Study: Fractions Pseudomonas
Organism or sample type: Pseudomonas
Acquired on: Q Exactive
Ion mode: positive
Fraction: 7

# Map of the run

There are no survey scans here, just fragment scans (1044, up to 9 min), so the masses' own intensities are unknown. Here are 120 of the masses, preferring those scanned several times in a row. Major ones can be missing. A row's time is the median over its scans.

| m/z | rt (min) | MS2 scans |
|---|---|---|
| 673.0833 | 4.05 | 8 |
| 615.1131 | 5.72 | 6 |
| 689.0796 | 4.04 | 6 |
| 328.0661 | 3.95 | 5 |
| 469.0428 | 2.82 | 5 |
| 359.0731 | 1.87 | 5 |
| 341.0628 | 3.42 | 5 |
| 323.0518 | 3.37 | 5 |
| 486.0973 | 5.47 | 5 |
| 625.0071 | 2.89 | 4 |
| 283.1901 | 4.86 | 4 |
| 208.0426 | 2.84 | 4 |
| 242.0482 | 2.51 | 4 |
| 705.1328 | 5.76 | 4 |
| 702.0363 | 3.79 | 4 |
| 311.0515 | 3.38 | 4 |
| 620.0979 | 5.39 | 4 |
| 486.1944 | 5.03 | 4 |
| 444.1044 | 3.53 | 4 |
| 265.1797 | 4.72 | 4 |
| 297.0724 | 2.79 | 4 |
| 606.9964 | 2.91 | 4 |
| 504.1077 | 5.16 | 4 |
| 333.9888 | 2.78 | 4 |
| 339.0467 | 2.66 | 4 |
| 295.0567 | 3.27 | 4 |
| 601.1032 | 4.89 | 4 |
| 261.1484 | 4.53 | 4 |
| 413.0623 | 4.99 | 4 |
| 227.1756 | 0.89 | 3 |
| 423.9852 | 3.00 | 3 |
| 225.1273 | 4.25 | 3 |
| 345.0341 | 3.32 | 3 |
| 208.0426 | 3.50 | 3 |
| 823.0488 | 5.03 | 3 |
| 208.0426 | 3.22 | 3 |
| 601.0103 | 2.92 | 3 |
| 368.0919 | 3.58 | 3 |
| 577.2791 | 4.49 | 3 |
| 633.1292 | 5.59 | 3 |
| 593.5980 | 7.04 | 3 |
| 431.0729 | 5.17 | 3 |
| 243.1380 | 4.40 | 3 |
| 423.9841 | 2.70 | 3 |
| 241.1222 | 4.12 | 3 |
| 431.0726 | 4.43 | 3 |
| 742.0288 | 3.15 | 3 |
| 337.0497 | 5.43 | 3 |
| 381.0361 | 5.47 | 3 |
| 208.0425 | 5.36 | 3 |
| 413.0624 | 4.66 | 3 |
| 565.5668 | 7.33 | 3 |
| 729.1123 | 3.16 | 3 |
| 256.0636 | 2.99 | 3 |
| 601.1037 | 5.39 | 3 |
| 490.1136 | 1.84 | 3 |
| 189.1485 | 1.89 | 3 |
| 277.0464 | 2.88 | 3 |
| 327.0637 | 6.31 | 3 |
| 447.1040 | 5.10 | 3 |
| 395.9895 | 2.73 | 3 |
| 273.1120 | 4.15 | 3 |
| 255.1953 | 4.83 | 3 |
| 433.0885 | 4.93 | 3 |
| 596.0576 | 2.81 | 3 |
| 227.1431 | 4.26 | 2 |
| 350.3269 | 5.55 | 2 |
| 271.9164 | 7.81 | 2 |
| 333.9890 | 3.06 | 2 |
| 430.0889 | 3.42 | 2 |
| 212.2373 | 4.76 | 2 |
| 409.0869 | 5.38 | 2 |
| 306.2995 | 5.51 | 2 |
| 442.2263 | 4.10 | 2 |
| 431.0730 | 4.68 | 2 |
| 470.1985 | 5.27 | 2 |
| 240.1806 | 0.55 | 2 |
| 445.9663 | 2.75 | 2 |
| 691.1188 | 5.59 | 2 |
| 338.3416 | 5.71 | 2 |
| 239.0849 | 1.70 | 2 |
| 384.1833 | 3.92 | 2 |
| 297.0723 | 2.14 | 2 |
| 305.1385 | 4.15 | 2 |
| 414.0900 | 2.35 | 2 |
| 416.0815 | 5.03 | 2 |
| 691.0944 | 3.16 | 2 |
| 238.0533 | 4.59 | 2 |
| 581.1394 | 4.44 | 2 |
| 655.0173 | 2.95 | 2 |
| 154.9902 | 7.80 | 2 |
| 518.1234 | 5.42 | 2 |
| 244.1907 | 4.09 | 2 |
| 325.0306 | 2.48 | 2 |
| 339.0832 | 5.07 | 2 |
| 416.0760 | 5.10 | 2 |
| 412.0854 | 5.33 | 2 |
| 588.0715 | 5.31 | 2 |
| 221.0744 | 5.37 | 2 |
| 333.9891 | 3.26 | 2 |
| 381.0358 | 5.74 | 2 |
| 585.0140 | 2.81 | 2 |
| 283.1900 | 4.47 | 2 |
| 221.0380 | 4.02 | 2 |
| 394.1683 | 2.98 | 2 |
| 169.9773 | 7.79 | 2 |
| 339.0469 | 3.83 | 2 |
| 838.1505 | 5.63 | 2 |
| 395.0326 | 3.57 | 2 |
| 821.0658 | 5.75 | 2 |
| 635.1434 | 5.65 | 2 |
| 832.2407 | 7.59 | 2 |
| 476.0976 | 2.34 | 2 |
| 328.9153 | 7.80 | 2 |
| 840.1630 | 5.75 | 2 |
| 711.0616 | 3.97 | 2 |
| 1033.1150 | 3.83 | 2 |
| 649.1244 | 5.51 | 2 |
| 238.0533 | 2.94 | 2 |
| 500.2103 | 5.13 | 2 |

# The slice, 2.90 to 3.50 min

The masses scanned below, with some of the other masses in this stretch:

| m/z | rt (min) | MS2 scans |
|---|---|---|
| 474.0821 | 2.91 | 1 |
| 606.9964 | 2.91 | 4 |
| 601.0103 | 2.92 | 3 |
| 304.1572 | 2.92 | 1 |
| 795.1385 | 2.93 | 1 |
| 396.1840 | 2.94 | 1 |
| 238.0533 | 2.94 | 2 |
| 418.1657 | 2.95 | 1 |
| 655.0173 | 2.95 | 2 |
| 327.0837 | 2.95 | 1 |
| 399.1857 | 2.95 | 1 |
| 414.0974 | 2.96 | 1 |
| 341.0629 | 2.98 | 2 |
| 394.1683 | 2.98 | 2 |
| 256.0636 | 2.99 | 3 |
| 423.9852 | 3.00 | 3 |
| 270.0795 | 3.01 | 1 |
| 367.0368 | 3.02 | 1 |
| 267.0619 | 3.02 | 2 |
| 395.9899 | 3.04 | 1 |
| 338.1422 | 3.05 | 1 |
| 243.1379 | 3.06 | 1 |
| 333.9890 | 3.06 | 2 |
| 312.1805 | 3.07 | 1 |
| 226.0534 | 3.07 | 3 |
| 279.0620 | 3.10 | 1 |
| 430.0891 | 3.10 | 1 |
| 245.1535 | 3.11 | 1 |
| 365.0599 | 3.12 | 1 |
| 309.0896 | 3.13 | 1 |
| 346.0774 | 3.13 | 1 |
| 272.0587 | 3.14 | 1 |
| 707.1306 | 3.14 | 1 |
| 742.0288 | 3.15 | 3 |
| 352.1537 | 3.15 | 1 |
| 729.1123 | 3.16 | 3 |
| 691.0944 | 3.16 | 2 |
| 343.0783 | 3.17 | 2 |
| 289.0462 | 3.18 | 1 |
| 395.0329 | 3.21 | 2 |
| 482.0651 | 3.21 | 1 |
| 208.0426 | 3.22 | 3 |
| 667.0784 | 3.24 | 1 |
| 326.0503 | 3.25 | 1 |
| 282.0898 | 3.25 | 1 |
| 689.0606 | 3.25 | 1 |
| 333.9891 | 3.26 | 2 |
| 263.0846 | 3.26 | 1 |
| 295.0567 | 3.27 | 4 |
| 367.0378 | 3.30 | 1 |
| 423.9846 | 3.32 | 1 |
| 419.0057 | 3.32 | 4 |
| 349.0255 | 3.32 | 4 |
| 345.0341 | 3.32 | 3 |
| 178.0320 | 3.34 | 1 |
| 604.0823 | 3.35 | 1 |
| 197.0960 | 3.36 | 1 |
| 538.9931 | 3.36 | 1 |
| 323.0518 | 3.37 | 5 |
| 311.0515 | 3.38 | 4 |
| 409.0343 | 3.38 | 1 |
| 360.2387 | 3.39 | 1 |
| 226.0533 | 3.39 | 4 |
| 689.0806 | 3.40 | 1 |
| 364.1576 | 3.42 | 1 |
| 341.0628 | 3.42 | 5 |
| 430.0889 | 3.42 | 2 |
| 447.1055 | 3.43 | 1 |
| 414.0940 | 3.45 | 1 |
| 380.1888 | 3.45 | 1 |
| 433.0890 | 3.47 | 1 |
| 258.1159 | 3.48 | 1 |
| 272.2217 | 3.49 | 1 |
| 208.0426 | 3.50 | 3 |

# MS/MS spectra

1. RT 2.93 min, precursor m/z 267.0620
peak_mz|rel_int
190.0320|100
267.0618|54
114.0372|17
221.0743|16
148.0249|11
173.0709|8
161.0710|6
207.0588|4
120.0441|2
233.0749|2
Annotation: Fragment formulas: 221.0743 C11H13N2OS+, 190.0320 C10H8NOS+, 173.0709 C10H9N2O+, 161.0710 C9H9N2O+, 148.0249 C5H10NS2+, 114.0372 C5H8NS+. C12H15N2OS2+; most likely C12H14N2OS2 as [M+H]+. No structure assigned. (p = 0.76).
Structure candidates for C12H14N2OS2 [M+H]+, most likely first:
Oc1ccccc1C1=NC(C2NCCS2)CS1 (in silico) (15%)
not listed (85%)

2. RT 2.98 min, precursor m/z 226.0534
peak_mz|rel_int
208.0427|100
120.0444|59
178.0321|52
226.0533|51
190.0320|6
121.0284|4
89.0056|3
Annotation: C10H12NO3S+; most likely C10H11NO3S as [M+H]+. No structure assigned. (p = 0.96).
Structure candidates for C10H11NO3S [M+H]+, most likely first:
OCC1N=C(c2ccccc2O)SC1O (in silico) (5%)
Oc1ccccc1C1=NC(C(O)O)CS1 (in silico) (4%)
OCC1(O)CSC(c2ccccc2O)=N1 (in silico) (3%)
not listed (88%)

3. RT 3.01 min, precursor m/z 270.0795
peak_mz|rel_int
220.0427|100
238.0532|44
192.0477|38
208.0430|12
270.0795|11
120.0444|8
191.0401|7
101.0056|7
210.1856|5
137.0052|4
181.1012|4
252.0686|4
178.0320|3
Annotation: Assigned ions: 238.0532 C11H12NO3S+, 220.0427 C11H10NO2S+. C12H16NO4S+; most likely C12H15NO4S as [M+H]+. No structure assigned. (p = 0.98)

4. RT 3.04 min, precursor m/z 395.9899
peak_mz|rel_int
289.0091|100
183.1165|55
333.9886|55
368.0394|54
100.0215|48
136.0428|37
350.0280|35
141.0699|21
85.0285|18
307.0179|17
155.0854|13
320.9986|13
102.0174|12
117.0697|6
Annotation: Small ions: 155.0854 C12H11+, 141.0699 C11H9+, 117.0697 C9H9+, 85.0285 C4H5O2+.

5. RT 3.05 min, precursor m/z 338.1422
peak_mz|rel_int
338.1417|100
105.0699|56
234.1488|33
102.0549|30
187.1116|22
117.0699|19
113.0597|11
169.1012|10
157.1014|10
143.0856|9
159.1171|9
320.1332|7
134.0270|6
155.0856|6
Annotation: Assigned ions: 234.1488 C14H20NO2+, 187.1116 C13H15O+, 105.0699 C8H9+, 102.0549 C4H8NO2+. The ion is C17H24NO4S+. (p = 0.99)

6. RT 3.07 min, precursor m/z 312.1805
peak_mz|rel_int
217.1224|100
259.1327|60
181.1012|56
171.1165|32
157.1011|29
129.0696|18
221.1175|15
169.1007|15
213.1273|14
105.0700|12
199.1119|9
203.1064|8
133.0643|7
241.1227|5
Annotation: Assigned ions: 259.1327 C16H19O3+, 217.1224 C14H17O2+, 181.1012 C14H13+, 171.1165 C13H15+, 157.1011 C12H13+, 129.0696 C10H9+. C16H26NO5+; most likely C16H22O5 as [M+NH4]+. No structure assigned. (p = 0.98)

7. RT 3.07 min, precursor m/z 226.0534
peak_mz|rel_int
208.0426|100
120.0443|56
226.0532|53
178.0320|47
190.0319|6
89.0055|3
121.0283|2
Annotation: Fragment formulas: 208.0426 C10H10NO2S+, 190.0319 C10H8NOS+, 178.0320 C9H8NOS+, 120.0443 C7H6NO+. C10H12NO3S+; most likely C10H11NO3S as [M+H]+. No structure assigned. (p = 0.96).
Structure candidates for C10H11NO3S [M+H]+, most likely first:
OCC1N=C(c2ccccc2O)SC1O (in silico) (5%)
Oc1ccccc1C1=NC(C(O)O)CS1 (in silico) (4%)
OCC1(O)CSC(c2ccccc2O)=N1 (in silico) (3%)
not listed (88%)

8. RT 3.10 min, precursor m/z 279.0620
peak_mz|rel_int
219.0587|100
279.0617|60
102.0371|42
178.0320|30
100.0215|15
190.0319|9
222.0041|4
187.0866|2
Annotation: Fragment formulas: 219.0587 C11H11N2OS+, 178.0320 C9H8NOS+, 102.0371 C4H8NS+, 100.0215 C4H6NS+. C13H15N2OS2+; most likely C13H14N2OS2 as [M+H]+. No structure assigned. (p = 0.90)

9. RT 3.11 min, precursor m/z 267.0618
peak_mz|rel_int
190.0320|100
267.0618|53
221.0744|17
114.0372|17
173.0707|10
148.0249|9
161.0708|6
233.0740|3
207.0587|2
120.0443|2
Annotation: Assigned ions: 221.0744 C11H13N2OS+, 190.0320 C10H8NOS+, 173.0707 C10H9N2O+, 114.0372 C5H8NS+. C12H15N2OS2+; most likely C12H14N2OS2 as [M+H]+. No structure assigned. (p = 0.76).
Structure candidates for C12H14N2OS2 [M+H]+, most likely first:
Oc1ccccc1C1=NC(C2NCCS2)CS1 (in silico) (15%)
not listed (85%)

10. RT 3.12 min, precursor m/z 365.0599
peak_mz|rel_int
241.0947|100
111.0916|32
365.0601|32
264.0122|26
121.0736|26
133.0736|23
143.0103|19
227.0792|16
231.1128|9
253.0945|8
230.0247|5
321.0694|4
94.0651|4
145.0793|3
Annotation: Best ion formula, uncertain: C14H18N2NaO4S2+. Another ion of the same compound would help confirm this. (p = 0.70)

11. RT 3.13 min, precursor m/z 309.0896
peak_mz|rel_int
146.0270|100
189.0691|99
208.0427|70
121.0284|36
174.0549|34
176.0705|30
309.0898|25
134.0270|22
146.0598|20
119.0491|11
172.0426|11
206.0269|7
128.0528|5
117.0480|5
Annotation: Reads as calcium adduct ion (CaC14H18N2O2Na+). (p = 0.51)

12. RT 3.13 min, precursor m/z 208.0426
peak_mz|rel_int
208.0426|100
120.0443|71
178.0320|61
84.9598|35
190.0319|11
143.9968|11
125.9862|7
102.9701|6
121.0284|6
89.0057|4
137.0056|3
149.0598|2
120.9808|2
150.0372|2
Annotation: Fragments: 190.0319 C10H8NOS+, 178.0320 C9H8NOS+, 120.0443 C7H6NO+. The ion is C10H10NO2S+. (p = 1.00)

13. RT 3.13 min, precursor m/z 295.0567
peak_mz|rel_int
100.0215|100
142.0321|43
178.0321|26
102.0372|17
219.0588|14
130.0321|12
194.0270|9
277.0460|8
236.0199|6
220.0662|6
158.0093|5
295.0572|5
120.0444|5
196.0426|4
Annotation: Assigned ions: 219.0588 C11H11N2OS+, 178.0321 C9H8NOS+, 142.0321 C6H8NOS+, 130.0321 C5H8NOS+, 102.0372 C4H8NS+, 100.0215 C4H6NS+. C13H15N2O2S2+; most likely C13H14N2O2S2 as [M+H]+. No structure assigned. (p = 0.87)

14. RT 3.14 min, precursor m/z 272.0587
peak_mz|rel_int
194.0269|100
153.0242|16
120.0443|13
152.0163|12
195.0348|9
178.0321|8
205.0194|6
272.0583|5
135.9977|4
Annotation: Assigned product ions: 194.0269 C9H8NO2S+, 120.0443 C7H6NO+. Formula only (level 4): C11H13NO5S, [M+H]+.

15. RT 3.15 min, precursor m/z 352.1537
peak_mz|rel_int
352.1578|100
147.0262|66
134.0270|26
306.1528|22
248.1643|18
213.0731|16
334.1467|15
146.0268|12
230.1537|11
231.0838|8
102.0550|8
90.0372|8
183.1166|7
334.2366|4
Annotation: Small ions: 102.0550 C4H8NO2+.

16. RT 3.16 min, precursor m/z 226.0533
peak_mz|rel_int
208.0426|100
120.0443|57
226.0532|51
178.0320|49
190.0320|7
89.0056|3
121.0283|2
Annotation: Assigned ions: 208.0426 C10H10NO2S+, 120.0443 C7H6NO+. C10H12NO3S+; most likely C10H11NO3S as [M+H]+. No structure assigned. (p = 0.96).
Structure candidates for C10H11NO3S [M+H]+, most likely first:
OCC1N=C(c2ccccc2O)SC1O (in silico) (5%)
Oc1ccccc1C1=NC(C(O)O)CS1 (in silico) (4%)
OCC1(O)CSC(c2ccccc2O)=N1 (in silico) (3%)
not listed (88%)

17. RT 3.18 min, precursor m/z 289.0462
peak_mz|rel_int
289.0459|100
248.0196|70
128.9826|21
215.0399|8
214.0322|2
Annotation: Assigned ions: 248.0196 C12H10NOS2+, 128.9826 C5H5S2+. The ion is C14H13N2OS2+. (p = 0.98) Likely class: Azoles.

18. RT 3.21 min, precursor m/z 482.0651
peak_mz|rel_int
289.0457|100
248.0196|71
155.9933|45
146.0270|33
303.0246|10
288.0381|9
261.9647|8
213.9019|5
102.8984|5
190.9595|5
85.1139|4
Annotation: Formula candidates: C22H16N3O8S+, score 0.14.

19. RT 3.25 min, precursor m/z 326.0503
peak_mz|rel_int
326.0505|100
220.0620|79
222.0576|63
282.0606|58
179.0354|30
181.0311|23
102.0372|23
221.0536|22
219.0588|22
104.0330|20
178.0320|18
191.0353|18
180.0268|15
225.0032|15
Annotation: Mass differences fit CO2 to 282.0606.

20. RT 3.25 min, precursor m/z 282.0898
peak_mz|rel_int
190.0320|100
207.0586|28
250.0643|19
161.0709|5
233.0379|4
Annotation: Formula candidates: C12H16N3O3S+, score 0.36. Mass differences fit CH4O to 250.0643, C2H5NO2 to 207.0586.

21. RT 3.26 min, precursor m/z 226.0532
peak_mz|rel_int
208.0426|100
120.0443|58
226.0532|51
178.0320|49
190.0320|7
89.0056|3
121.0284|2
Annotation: Assigned product ions: 208.0426 C10H10NO2S+, 178.0320 C9H8NOS+, 120.0443 C7H6NO+. C10H12NO3S+; most likely C10H11NO3S as [M+H]+. No structure assigned. (p = 0.96).
Structure candidates for C10H11NO3S [M+H]+, most likely first:
OCC1N=C(c2ccccc2O)SC1O (in silico) (5%)
Oc1ccccc1C1=NC(C(O)O)CS1 (in silico) (4%)
OCC1(O)CSC(c2ccccc2O)=N1 (in silico) (3%)
not listed (88%)

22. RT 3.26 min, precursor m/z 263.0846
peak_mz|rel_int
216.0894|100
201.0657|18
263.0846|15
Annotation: Best ion formula, uncertain: C13H15N2O2S+. (p = 0.53)

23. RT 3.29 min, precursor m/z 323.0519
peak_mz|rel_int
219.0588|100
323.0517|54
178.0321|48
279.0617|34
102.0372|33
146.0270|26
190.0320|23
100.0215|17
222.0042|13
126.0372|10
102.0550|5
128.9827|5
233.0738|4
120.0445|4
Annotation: Fragments: 279.0617 C13H15N2OS2+, 219.0588 C11H11N2OS+, 178.0321 C9H8NOS+, 102.0372 C4H8NS+. The ion is C14H15N2O3S2+. (p = 1.00)

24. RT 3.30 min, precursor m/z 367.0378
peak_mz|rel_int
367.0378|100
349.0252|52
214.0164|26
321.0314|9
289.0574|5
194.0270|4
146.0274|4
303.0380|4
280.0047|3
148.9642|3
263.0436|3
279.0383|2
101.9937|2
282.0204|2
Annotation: Formula candidates: C10H15N4O7S2+, score 0.14. Mass differences fit CH2O2 to 321.0314.

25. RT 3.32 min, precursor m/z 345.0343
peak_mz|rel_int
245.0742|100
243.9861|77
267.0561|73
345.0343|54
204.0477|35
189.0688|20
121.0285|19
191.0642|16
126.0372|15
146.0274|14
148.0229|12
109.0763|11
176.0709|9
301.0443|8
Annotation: Assigned product ions: 267.0561 C13H12N2NaOS+, 245.0742 C13H13N2OS+, 243.9861 C10H7NNaOS2+. C14H14N2NaO3S2+; most likely C14H14N2O3S2 as [M+Na]+. No structure assigned. (p = 0.80).
Structure candidates for C14H14N2O3S2 [M+Na]+, most likely first:
CN1C(C(=O)O)CSC1c1csc(-c2ccccc2O)n1 (42%)
not listed (58%)

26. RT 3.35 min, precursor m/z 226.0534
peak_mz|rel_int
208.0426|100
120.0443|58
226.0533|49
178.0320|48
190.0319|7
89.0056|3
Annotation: Assigned product ions: 208.0426 C10H10NO2S+, 178.0320 C9H8NOS+, 120.0443 C7H6NO+. C10H12NO3S+; most likely C10H11NO3S as [M+H]+. No structure assigned. (p = 0.96).
Structure candidates for C10H11NO3S [M+H]+, most likely first:
OCC1N=C(c2ccccc2O)SC1O (in silico) (5%)
Oc1ccccc1C1=NC(C(O)O)CS1 (in silico) (4%)
OCC1(O)CSC(c2ccccc2O)=N1 (in silico) (3%)
not listed (88%)

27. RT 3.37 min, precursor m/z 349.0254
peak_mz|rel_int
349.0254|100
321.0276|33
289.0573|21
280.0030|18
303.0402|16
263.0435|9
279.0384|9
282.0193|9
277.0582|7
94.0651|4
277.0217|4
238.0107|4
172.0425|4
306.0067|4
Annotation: Small ions: 94.0651 C6H8N+.

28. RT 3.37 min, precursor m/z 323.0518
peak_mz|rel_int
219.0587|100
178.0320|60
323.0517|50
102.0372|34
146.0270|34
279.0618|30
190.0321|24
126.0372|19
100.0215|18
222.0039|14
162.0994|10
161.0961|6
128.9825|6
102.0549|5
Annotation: Comes out with scan 25, and together they fit one molecule, C14H14N2O3S2, as [M+Na]+ there and [M+H]+ here. That would make the ion C14H15N2O3S2+.

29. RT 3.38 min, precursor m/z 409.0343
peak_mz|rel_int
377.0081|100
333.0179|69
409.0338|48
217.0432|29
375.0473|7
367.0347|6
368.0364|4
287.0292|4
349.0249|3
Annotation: Formula candidates: C16H13N2O9S+, score 0.67. If right, neutral C16H12N2O9S, [M+H]+. Under C16H13N2O9S+: assigned ions: 377.0081 C15H9N2O8S+, 375.0473 C16H11N2O9+, 333.0179 C14H9N2O6S+, 217.0432 C11H9N2OS+. Mass differences fit CH4O to 377.0081.

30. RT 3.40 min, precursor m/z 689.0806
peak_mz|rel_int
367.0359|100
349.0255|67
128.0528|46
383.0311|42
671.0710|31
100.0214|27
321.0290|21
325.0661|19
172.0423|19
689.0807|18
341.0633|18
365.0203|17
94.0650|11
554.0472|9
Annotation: Mass differences fit H2O to 671.0710. Small ions: 94.0650 C6H8N+.

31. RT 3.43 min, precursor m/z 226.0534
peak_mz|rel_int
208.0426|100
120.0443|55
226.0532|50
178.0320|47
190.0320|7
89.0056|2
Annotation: Assigned product ions: 208.0426 C10H10NO2S+, 190.0320 C10H8NOS+, 178.0320 C9H8NOS+, 120.0443 C7H6NO+. C10H12NO3S+; most likely C10H11NO3S as [M+H]+. No structure assigned. (p = 0.96).
Structure candidates for C10H11NO3S [M+H]+, most likely first:
OCC1N=C(c2ccccc2O)SC1O (in silico) (5%)
Oc1ccccc1C1=NC(C(O)O)CS1 (in silico) (4%)
OCC1(O)CSC(c2ccccc2O)=N1 (in silico) (3%)
not listed (88%)

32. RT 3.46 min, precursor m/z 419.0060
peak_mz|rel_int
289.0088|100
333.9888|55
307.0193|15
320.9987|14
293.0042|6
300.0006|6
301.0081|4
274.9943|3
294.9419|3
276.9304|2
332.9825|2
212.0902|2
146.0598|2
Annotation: Reads as iron adduct ion (FeC17H15O9+). (p = 0.53)

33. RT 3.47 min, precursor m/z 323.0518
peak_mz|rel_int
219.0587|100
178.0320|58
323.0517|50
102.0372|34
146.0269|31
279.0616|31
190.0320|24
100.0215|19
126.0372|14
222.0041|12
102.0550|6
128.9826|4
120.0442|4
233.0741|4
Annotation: Comes out with scan 25, and together they fit one molecule, C14H14N2O3S2, as [M+Na]+ there and [M+H]+ here. So this ion is probably C14H15N2O3S2+.

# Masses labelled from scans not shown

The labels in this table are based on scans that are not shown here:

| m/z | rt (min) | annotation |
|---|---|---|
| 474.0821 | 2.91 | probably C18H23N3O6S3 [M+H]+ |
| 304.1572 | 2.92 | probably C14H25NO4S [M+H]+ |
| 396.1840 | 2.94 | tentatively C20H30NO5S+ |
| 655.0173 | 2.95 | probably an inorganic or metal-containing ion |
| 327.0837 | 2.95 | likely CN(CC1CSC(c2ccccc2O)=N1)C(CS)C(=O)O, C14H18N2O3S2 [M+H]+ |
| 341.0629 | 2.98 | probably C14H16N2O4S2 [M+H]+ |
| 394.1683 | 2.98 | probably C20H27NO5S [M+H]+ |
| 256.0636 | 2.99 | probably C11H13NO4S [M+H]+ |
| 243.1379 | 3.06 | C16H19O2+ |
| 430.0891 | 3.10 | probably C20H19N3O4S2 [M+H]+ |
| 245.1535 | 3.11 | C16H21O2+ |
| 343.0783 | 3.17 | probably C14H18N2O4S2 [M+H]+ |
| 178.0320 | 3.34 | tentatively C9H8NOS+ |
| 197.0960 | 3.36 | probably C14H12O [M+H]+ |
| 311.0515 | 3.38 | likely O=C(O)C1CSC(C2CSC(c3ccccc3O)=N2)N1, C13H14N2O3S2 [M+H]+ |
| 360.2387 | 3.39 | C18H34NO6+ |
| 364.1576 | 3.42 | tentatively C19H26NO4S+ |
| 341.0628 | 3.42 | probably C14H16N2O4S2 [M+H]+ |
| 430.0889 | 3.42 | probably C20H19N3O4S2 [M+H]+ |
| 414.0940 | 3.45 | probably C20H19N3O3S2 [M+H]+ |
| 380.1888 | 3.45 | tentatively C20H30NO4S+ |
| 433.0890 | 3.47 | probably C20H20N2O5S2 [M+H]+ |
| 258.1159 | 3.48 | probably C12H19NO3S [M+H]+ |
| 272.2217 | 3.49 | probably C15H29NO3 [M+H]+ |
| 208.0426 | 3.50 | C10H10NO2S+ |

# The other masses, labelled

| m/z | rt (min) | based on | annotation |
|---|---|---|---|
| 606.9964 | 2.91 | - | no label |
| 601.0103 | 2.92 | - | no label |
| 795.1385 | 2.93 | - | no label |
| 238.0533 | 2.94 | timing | probably [M+H-H2O]+ of the molecule that gives 256.0636 (C11H13NO4S) |
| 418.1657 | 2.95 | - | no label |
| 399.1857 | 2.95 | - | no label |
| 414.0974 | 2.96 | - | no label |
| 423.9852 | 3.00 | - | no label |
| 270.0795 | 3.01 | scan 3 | probably C12H15NO4S [M+H]+ |
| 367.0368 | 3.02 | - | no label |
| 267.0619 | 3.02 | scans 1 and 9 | probably C12H14N2OS2 [M+H]+ |
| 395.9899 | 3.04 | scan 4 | no label |
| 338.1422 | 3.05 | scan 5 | C17H24NO4S+ |
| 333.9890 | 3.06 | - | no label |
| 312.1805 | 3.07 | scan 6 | probably C16H22O5 [M+NH4]+ |
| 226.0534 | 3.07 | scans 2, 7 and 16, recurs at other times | probably C10H11NO3S [M+H]+ (perhaps background, or a peak's tail) |
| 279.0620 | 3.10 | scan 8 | probably C13H14N2OS2 [M+H]+ |
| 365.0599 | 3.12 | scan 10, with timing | probably [M+Na]+ of the molecule that gives 343.0783 (C14H18N2O4S2) |
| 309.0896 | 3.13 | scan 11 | probably a calcium adduct ion |
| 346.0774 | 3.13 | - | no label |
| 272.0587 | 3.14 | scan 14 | probably C11H13NO5S [M+H]+ |
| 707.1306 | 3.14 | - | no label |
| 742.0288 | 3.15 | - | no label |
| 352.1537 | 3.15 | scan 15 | no label |
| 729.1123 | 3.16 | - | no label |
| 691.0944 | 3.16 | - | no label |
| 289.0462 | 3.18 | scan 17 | C14H13N2OS2+ |
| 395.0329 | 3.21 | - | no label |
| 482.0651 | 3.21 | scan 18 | no label |
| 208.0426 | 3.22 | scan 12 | C10H10NO2S+ |
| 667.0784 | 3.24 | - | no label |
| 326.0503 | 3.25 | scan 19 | no label |
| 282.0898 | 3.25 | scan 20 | no label |
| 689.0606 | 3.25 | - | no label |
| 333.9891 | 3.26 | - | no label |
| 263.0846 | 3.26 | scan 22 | tentatively C13H15N2O2S+ |
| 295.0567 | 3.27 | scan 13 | probably C13H14N2O2S2 [M+H]+ |
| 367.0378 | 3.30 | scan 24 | no label |
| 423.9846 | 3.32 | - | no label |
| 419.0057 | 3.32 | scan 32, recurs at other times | probably an iron adduct ion (perhaps background, or a peak's tail) |
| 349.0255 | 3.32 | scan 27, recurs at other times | no label (perhaps background, or a peak's tail) |
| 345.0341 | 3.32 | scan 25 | probably C14H14N2O3S2 [M+Na]+ |
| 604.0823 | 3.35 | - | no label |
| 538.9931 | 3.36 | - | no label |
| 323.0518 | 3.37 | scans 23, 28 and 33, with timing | probably [M+H]+ of the molecule that gives 345.0341 (C14H14N2O3S2) |
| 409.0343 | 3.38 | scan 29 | no label |
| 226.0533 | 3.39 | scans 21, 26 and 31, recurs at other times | probably C10H11NO3S [M+H]+ (perhaps background, or a peak's tail) |
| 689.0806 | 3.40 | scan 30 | no label |
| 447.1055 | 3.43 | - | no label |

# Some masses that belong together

- At 2.99 min, 2 masses probably come from one molecule, C11H13NO4S: 256.0636 [M+H]+ and 238.0533 [M+H-H2O]+.
- At 3.17 min, 2 masses probably come from one molecule, C14H18N2O4S2: 343.0783 [M+H]+ and 365.0599 [M+Na]+.
- At 3.32 min, 2 masses probably come from one molecule, C14H14N2O3S2: 345.0341 [M+Na]+ and 323.0518 [M+H]+.